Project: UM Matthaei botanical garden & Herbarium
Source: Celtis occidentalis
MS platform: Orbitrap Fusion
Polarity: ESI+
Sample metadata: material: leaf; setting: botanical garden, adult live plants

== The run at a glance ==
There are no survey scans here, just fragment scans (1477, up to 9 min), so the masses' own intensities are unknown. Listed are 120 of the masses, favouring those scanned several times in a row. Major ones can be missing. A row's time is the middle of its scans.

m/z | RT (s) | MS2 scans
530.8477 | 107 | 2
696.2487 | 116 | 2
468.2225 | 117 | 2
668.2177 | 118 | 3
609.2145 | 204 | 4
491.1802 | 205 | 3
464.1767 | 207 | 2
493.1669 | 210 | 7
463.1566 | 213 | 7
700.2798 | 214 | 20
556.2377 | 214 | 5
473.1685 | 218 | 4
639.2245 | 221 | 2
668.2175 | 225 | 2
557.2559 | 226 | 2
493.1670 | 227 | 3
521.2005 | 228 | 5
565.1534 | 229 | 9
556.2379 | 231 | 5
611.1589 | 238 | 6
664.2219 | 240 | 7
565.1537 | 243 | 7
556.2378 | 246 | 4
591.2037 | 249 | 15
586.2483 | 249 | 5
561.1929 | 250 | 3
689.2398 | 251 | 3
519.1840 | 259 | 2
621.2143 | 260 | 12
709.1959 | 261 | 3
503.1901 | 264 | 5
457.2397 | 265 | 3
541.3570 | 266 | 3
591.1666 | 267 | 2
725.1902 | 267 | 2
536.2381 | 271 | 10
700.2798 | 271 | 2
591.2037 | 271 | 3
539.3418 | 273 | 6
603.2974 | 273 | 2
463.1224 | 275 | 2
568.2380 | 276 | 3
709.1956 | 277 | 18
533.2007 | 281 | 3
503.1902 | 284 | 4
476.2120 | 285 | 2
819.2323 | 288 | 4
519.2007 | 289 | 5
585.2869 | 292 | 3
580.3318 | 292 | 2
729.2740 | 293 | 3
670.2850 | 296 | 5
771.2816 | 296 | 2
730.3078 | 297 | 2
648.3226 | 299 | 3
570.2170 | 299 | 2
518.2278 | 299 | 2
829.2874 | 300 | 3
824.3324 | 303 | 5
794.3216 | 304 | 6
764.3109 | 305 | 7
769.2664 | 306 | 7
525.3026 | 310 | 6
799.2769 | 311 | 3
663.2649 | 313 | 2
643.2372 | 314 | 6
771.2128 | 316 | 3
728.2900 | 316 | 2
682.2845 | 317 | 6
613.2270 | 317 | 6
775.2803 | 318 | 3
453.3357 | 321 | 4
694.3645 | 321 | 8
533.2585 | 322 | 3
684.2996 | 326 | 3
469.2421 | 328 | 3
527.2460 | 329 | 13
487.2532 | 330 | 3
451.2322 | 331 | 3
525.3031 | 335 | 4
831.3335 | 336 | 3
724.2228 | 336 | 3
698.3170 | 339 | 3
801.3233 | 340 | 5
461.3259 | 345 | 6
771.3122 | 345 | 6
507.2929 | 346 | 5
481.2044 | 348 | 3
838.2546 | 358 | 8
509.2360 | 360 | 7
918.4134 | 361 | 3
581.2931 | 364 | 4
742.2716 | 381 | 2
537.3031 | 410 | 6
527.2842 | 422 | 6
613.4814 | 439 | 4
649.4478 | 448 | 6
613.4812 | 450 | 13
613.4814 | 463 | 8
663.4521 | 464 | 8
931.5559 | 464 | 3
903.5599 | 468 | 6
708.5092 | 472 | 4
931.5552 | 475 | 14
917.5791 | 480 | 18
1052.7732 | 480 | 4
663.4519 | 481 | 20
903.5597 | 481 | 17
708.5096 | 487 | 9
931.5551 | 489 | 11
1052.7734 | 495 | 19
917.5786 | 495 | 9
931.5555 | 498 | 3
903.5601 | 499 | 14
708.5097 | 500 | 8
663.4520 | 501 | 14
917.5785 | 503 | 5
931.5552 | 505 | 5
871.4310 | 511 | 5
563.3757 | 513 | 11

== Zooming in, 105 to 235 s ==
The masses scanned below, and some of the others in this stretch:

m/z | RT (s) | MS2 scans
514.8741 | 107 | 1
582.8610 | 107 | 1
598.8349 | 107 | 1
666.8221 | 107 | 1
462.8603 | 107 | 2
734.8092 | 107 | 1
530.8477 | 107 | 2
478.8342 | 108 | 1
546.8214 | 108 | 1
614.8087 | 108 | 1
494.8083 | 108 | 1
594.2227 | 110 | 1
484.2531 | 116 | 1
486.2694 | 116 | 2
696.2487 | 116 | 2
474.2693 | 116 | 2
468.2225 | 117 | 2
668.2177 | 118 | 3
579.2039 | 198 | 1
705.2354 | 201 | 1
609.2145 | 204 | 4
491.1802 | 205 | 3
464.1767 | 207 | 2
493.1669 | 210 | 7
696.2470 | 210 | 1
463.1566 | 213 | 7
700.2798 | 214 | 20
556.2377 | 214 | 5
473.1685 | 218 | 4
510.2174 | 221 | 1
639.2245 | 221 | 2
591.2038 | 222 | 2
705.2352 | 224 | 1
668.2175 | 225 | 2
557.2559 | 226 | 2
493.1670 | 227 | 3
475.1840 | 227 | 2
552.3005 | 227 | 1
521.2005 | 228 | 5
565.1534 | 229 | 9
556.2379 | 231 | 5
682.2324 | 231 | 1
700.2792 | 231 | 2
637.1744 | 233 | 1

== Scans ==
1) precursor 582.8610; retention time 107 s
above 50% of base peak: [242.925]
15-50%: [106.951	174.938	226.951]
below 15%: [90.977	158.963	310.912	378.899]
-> Reads as inorganic or metal-containing ion. (p = 0.80)

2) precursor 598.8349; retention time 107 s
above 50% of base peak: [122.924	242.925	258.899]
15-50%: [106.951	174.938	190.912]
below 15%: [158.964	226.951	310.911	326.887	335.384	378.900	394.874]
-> Reads as inorganic or metal-containing ion. (p = 0.80)

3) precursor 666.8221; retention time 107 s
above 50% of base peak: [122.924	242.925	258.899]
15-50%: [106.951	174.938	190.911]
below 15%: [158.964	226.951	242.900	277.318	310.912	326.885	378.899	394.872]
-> Reads as inorganic or metal-containing ion. (p = 0.80)

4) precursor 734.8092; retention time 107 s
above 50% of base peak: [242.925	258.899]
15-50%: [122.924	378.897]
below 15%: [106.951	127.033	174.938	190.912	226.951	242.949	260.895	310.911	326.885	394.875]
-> Likely salt cluster ion: C10O10F15Na4K2+. (p = 0.88)

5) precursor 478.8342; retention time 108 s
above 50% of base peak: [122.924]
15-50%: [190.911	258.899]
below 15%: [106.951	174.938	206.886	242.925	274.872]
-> Reads as inorganic or metal-containing ion. (p = 0.80)

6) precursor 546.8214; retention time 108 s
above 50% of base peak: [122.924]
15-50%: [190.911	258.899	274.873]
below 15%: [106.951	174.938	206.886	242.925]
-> Reads as inorganic or metal-containing ion. (p = 0.80)

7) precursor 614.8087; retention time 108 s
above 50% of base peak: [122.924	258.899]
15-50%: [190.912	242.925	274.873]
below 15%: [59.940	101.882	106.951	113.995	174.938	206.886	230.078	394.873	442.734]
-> Reads as inorganic or metal-containing ion. (p = 0.80)

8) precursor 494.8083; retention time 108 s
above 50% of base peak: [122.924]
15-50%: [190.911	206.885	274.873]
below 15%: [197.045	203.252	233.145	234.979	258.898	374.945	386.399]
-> Reads as inorganic or metal-containing ion. (p = 0.80)

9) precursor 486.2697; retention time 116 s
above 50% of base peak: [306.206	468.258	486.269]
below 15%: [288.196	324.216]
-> Best ion formula, uncertain: C24H40NO9+. (p = 0.68).
Assigned peaks:
288.196 C18H26NO2+
306.206 C18H28NO3+
324.216 C18H30NO4+
468.258 C24H38NO8+
486.269 C24H40NO9+ precursor

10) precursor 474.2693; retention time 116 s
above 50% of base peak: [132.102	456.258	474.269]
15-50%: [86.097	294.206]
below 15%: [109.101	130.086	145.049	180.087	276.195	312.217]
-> Best ion formula, uncertain: C23H40NO9+. This ion alone may not settle the call. (p = 0.54).
Assigned peaks:
86.097 C5H12N+
132.102 C6H14NO2+
180.087 C6H14NO5+
276.195 C17H26NO2+
294.206 C17H28NO3+
312.217 C17H30NO4+
456.258 C23H38NO8+
474.269 C23H40NO9+ precursor

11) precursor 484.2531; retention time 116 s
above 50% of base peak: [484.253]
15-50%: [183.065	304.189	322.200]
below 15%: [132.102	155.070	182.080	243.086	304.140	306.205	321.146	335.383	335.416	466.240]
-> C24H38NO9+; most likely C24H37NO9 as [M+H]+. No structure assigned. A better scan would help confirm this. (p = 0.73).
Assigned peaks:
132.102 C6H14NO2+
155.070 C8H11O3+
182.080 C9H12NO3+
183.065 C9H11O4+
243.086 C11H15O6+
304.140 C13H22NO7+
304.189 C18H26NO3+
322.200 C18H28NO4+
484.253 C24H38NO9+ precursor

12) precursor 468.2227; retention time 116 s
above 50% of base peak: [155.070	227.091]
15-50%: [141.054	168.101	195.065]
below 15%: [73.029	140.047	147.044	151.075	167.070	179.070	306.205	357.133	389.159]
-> Ranked ion formulas (unconfirmed): C23H34NO9+ 0.81. If right, neutral C23H30O9, [M+NH4]+. Assuming C23H34NO9+: fragment formulas: 389.159 C21H25O7+, 357.133 C20H21O6+, 227.091 C11H15O5+, 195.065 C10H11O4+, 179.070 C10H11O3+, 168.101 C9H14NO2+, 167.070 C9H11O3+, 155.070 C8H11O3+, 151.075 C9H11O2+, 147.044 C9H7O2+, 141.054 C7H9O3+, 73.029 C3H5O2+.

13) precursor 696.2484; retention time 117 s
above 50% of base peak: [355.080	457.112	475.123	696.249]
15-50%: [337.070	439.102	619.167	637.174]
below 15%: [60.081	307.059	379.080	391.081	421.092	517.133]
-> Losses from the precursor: C3H9N to 637.174. Fragments with one fitting formula: 60.081 C3H10N+.

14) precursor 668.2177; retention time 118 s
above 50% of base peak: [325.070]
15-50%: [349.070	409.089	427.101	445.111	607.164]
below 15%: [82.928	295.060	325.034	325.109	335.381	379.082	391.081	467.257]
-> The ion is C30H38NO16+. (p = 0.98).
Assigned peaks:
295.060 C17H11O5+
325.034 C17H9O7+
325.070 C18H13O6+
349.070 C20H13O6+
427.101 C22H19O9+
445.111 C22H21O10+
607.164 C28H31O15+

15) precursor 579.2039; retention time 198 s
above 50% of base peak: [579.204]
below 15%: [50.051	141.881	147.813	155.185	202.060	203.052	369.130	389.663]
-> Best ion formula, uncertain: C26H36NaO13+. (p = 0.83).
Assigned peaks:
202.060 C10H11NaO3+•
203.052 C6H12NaO6+
369.130 C19H22NaO6+
579.204 C26H36NaO13+ precursor

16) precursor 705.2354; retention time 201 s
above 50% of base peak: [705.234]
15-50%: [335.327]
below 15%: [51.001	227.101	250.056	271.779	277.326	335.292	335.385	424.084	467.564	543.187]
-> The ion is C32H42NaO16+. This ion alone may not settle the call.

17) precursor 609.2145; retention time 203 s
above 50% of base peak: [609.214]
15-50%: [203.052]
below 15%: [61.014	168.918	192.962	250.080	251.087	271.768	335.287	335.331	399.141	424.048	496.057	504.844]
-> Best ion formula, uncertain: C27H38NaO14+.

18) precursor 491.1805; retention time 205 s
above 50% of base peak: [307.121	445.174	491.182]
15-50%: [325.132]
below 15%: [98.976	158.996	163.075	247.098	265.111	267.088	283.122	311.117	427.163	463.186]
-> Ranked ion formulas (unconfirmed): C19H31N4O9S+ 0.18.

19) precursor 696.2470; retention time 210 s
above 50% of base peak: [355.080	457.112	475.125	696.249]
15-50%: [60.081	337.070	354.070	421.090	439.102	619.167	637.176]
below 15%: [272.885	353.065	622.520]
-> Losses from the precursor: C3H9N to 637.176. Fragments with one fitting formula: 60.081 C3H10N+.

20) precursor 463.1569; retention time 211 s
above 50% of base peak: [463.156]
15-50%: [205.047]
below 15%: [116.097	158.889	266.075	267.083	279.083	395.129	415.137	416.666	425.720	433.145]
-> [M+Na]+ of C21H28O10; best candidate, uncertain: COc1cc(C(O)C(CO)Oc2c(OC)cc(C(O)C(O)CO)cc2OC)ccc1O. (p = 0.60).
Assigned peaks:
205.047 C9H10NaO4+
266.075 C11H15NaO6+•
267.083 C11H16NaO6+
279.083 C12H16NaO6+
415.137 C20H24NaO8+
463.156 C21H28NaO10+ precursor
Ranked candidates for C21H28O10 [M+Na]+:
COc1cc(C(O)C(CO)Oc2c(OC)cc(C(O)C(O)CO)cc2OC)ccc1O (0.60)
other (0.40)

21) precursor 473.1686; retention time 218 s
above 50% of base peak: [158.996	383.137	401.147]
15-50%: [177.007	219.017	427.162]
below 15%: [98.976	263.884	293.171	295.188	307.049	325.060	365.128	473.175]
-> Losses from the precursor: CH2O2 to 427.162. Ranked ion formulas (unconfirmed): C20H30N2O9P+ 0.24.

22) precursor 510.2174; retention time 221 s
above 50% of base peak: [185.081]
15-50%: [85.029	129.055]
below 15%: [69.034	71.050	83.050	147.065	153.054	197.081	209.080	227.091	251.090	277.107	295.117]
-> Tentatively COc1cc(OC2OC(CO)C(O)C(O)C2OC2OC(C)C(O)C(O)C2O)cc(OC)c1OC or a related isomer (C21H32O13, [M+NH4]+). (p = 0.52).
Assigned peaks:
69.034 C4H5O+
71.050 C4H7O+
85.029 C4H5O2+
129.055 C6H9O3+
185.081 C9H13O4+
197.081 C10H13O4+
227.091 C11H15O5+
251.090 C13H15O5+
277.107 C15H17O5+

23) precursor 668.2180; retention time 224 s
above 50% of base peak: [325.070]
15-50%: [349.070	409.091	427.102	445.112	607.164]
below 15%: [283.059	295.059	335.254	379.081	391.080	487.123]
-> The ion is C30H38NO16+. (p = 0.98).
Assigned peaks:
283.059 C16H11O5+
295.059 C17H11O5+
325.070 C18H13O6+
349.070 C20H13O6+
427.102 C22H19O9+
445.112 C22H21O10+
487.123 C24H23O11+
607.164 C28H31O15+

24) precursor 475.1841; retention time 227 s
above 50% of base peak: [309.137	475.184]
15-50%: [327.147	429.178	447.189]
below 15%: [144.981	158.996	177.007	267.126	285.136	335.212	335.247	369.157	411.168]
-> Best ion formula, uncertain: C25H28N2NaO6+. This ion alone may not settle the call. (p = 0.86).
Assigned peaks:
285.136 C18H18N2Na+
309.137 C20H18N2Na+
327.147 C20H20N2NaO+
369.157 C22H22N2NaO2+
411.168 C24H24N2NaO3+
429.178 C24H26N2NaO4+
447.189 C24H28N2NaO5+
475.184 C25H28N2NaO6+ precursor

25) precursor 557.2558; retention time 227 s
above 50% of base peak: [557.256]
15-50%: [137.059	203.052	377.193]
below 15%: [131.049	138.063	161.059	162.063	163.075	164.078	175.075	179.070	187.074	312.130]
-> C25H42NaO12+; most likely C25H42O12 as [M+Na]+. No structure assigned. (p = 0.92).
Assigned peaks:
131.049 C9H7O+
137.059 C8H9O2+
161.059 C10H9O2+
163.075 C10H11O2+
175.075 C11H11O2+
179.070 C10H11O3+
203.052 C6H12NaO6+
377.193 C19H30NaO6+
557.256 C25H42NaO12+ precursor
Ranked candidates for C25H42O12 [M+Na]+:
CC1=C(C=CC(C)OC2OC(CO)C(O)C(O)C2O)C(C)(C)CC(OC2OC(CO)C(O)C(O)C2O)C1 (0.36)
other (0.64)

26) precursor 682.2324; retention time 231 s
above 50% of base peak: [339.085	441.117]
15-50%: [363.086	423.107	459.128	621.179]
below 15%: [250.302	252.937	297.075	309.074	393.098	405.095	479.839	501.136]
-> Best ion formula, uncertain: C31H40NO16+. A better scan would help confirm this. (p = 0.78).
Assigned peaks:
297.075 C17H13O5+
339.085 C19H15O6+
363.086 C21H15O6+
441.117 C23H21O9+
459.128 C23H23O10+
621.179 C29H33O15+

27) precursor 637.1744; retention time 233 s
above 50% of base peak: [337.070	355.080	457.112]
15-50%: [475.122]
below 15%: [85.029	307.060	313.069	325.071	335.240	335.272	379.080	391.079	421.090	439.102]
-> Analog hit: a known compound | O=c1cc(-c2ccc(O)c(O)c2)oc2c(C3OC(CO)C(O)C(O)C3OC3OC(CO)C(O)C(O)C3O)c(O)cc(O)c12 | [M+H]+ | delta +26.0157 | +C2H2. Likely C29H32O16, observed as [M+H]+. The formula is firmer than the structure.
Assigned peaks:
85.029 C4H5O2+
325.071 C18H13O6+
337.070 C19H13O6+
355.080 C19H15O7+
379.080 C21H15O7+
439.102 C23H19O9+
457.112 C23H21O10+
475.122 C23H23O11+

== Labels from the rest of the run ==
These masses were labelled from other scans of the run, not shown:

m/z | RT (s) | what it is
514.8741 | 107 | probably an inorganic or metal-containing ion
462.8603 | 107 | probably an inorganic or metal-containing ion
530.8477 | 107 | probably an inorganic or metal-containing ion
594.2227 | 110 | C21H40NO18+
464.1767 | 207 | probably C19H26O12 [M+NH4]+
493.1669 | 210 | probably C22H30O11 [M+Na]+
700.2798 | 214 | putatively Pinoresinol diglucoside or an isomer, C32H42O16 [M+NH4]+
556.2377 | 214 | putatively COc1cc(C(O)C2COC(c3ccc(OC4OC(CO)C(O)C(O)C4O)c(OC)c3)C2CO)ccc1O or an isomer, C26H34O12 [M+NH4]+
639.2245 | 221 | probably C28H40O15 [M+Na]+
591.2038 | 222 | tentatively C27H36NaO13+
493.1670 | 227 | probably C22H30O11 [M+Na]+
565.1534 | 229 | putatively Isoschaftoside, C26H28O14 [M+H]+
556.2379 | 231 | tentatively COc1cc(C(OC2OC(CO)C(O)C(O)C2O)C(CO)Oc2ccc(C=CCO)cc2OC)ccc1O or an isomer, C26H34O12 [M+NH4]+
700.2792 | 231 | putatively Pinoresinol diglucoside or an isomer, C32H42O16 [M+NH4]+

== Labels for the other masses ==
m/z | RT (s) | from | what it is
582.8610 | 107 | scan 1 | probably an inorganic or metal-containing ion
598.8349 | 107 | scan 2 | probably an inorganic or metal-containing ion
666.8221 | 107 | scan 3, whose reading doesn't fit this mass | unknown
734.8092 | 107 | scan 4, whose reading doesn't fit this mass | unknown
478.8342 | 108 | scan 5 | probably an inorganic or metal-containing ion
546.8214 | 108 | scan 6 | probably an inorganic or metal-containing ion
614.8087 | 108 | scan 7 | probably an inorganic or metal-containing ion
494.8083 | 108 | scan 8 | probably an inorganic or metal-containing ion
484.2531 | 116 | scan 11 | probably C24H37NO9 [M+H]+
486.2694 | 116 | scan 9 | tentatively C24H40NO9+
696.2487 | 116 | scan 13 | unknown
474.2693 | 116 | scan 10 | tentatively C23H40NO9+
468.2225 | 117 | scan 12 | unknown
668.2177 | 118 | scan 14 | C30H38NO16+
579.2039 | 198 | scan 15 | tentatively C26H36NaO13+
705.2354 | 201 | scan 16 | probably C32H42NaO16+
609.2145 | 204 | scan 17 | tentatively C27H38NaO14+
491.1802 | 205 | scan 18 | unknown
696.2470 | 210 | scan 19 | unknown
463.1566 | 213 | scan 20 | tentatively COc1cc(C(O)C(CO)Oc2c(OC)cc(C(O)C(O)CO)cc2OC)ccc1O, C21H28O10 [M+Na]+
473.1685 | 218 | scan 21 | unknown
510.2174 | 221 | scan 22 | tentatively COc1cc(OC2OC(CO)C(O)C(O)C2OC2OC(C)C(O)C(O)C2O)cc(OC)c1OC or an isomer, C21H32O13 [M+NH4]+
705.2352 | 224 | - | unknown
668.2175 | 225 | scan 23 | C30H38NO16+
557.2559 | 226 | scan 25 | probably C25H42O12 [M+Na]+
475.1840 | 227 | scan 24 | tentatively C25H28N2NaO6+
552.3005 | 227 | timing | probably [M+NH4]+ of the molecule that gives 557.2559 (C25H42O12)
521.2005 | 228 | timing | probably [M+H-H2O]+ of the molecule that gives 556.2379 (C26H34O12)
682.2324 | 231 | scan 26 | tentatively C31H40NO16+
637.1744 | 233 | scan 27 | probably C29H32O16 [M+H]+

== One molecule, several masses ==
- At 226 s, 2 masses probably come from one molecule, C25H42O12: 557.2559 [M+Na]+ and 552.3005 [M+NH4]+.
- At 231 s, 2 masses probably come from one molecule, tentatively COc1cc(C(OC2OC(CO)C(O)C(O)C2O)C(CO)Oc2ccc(C=CCO)cc2OC)ccc1O or an isomer (C26H34O12): 556.2379 [M+NH4]+ and 521.2005 [M+H-H2O]+.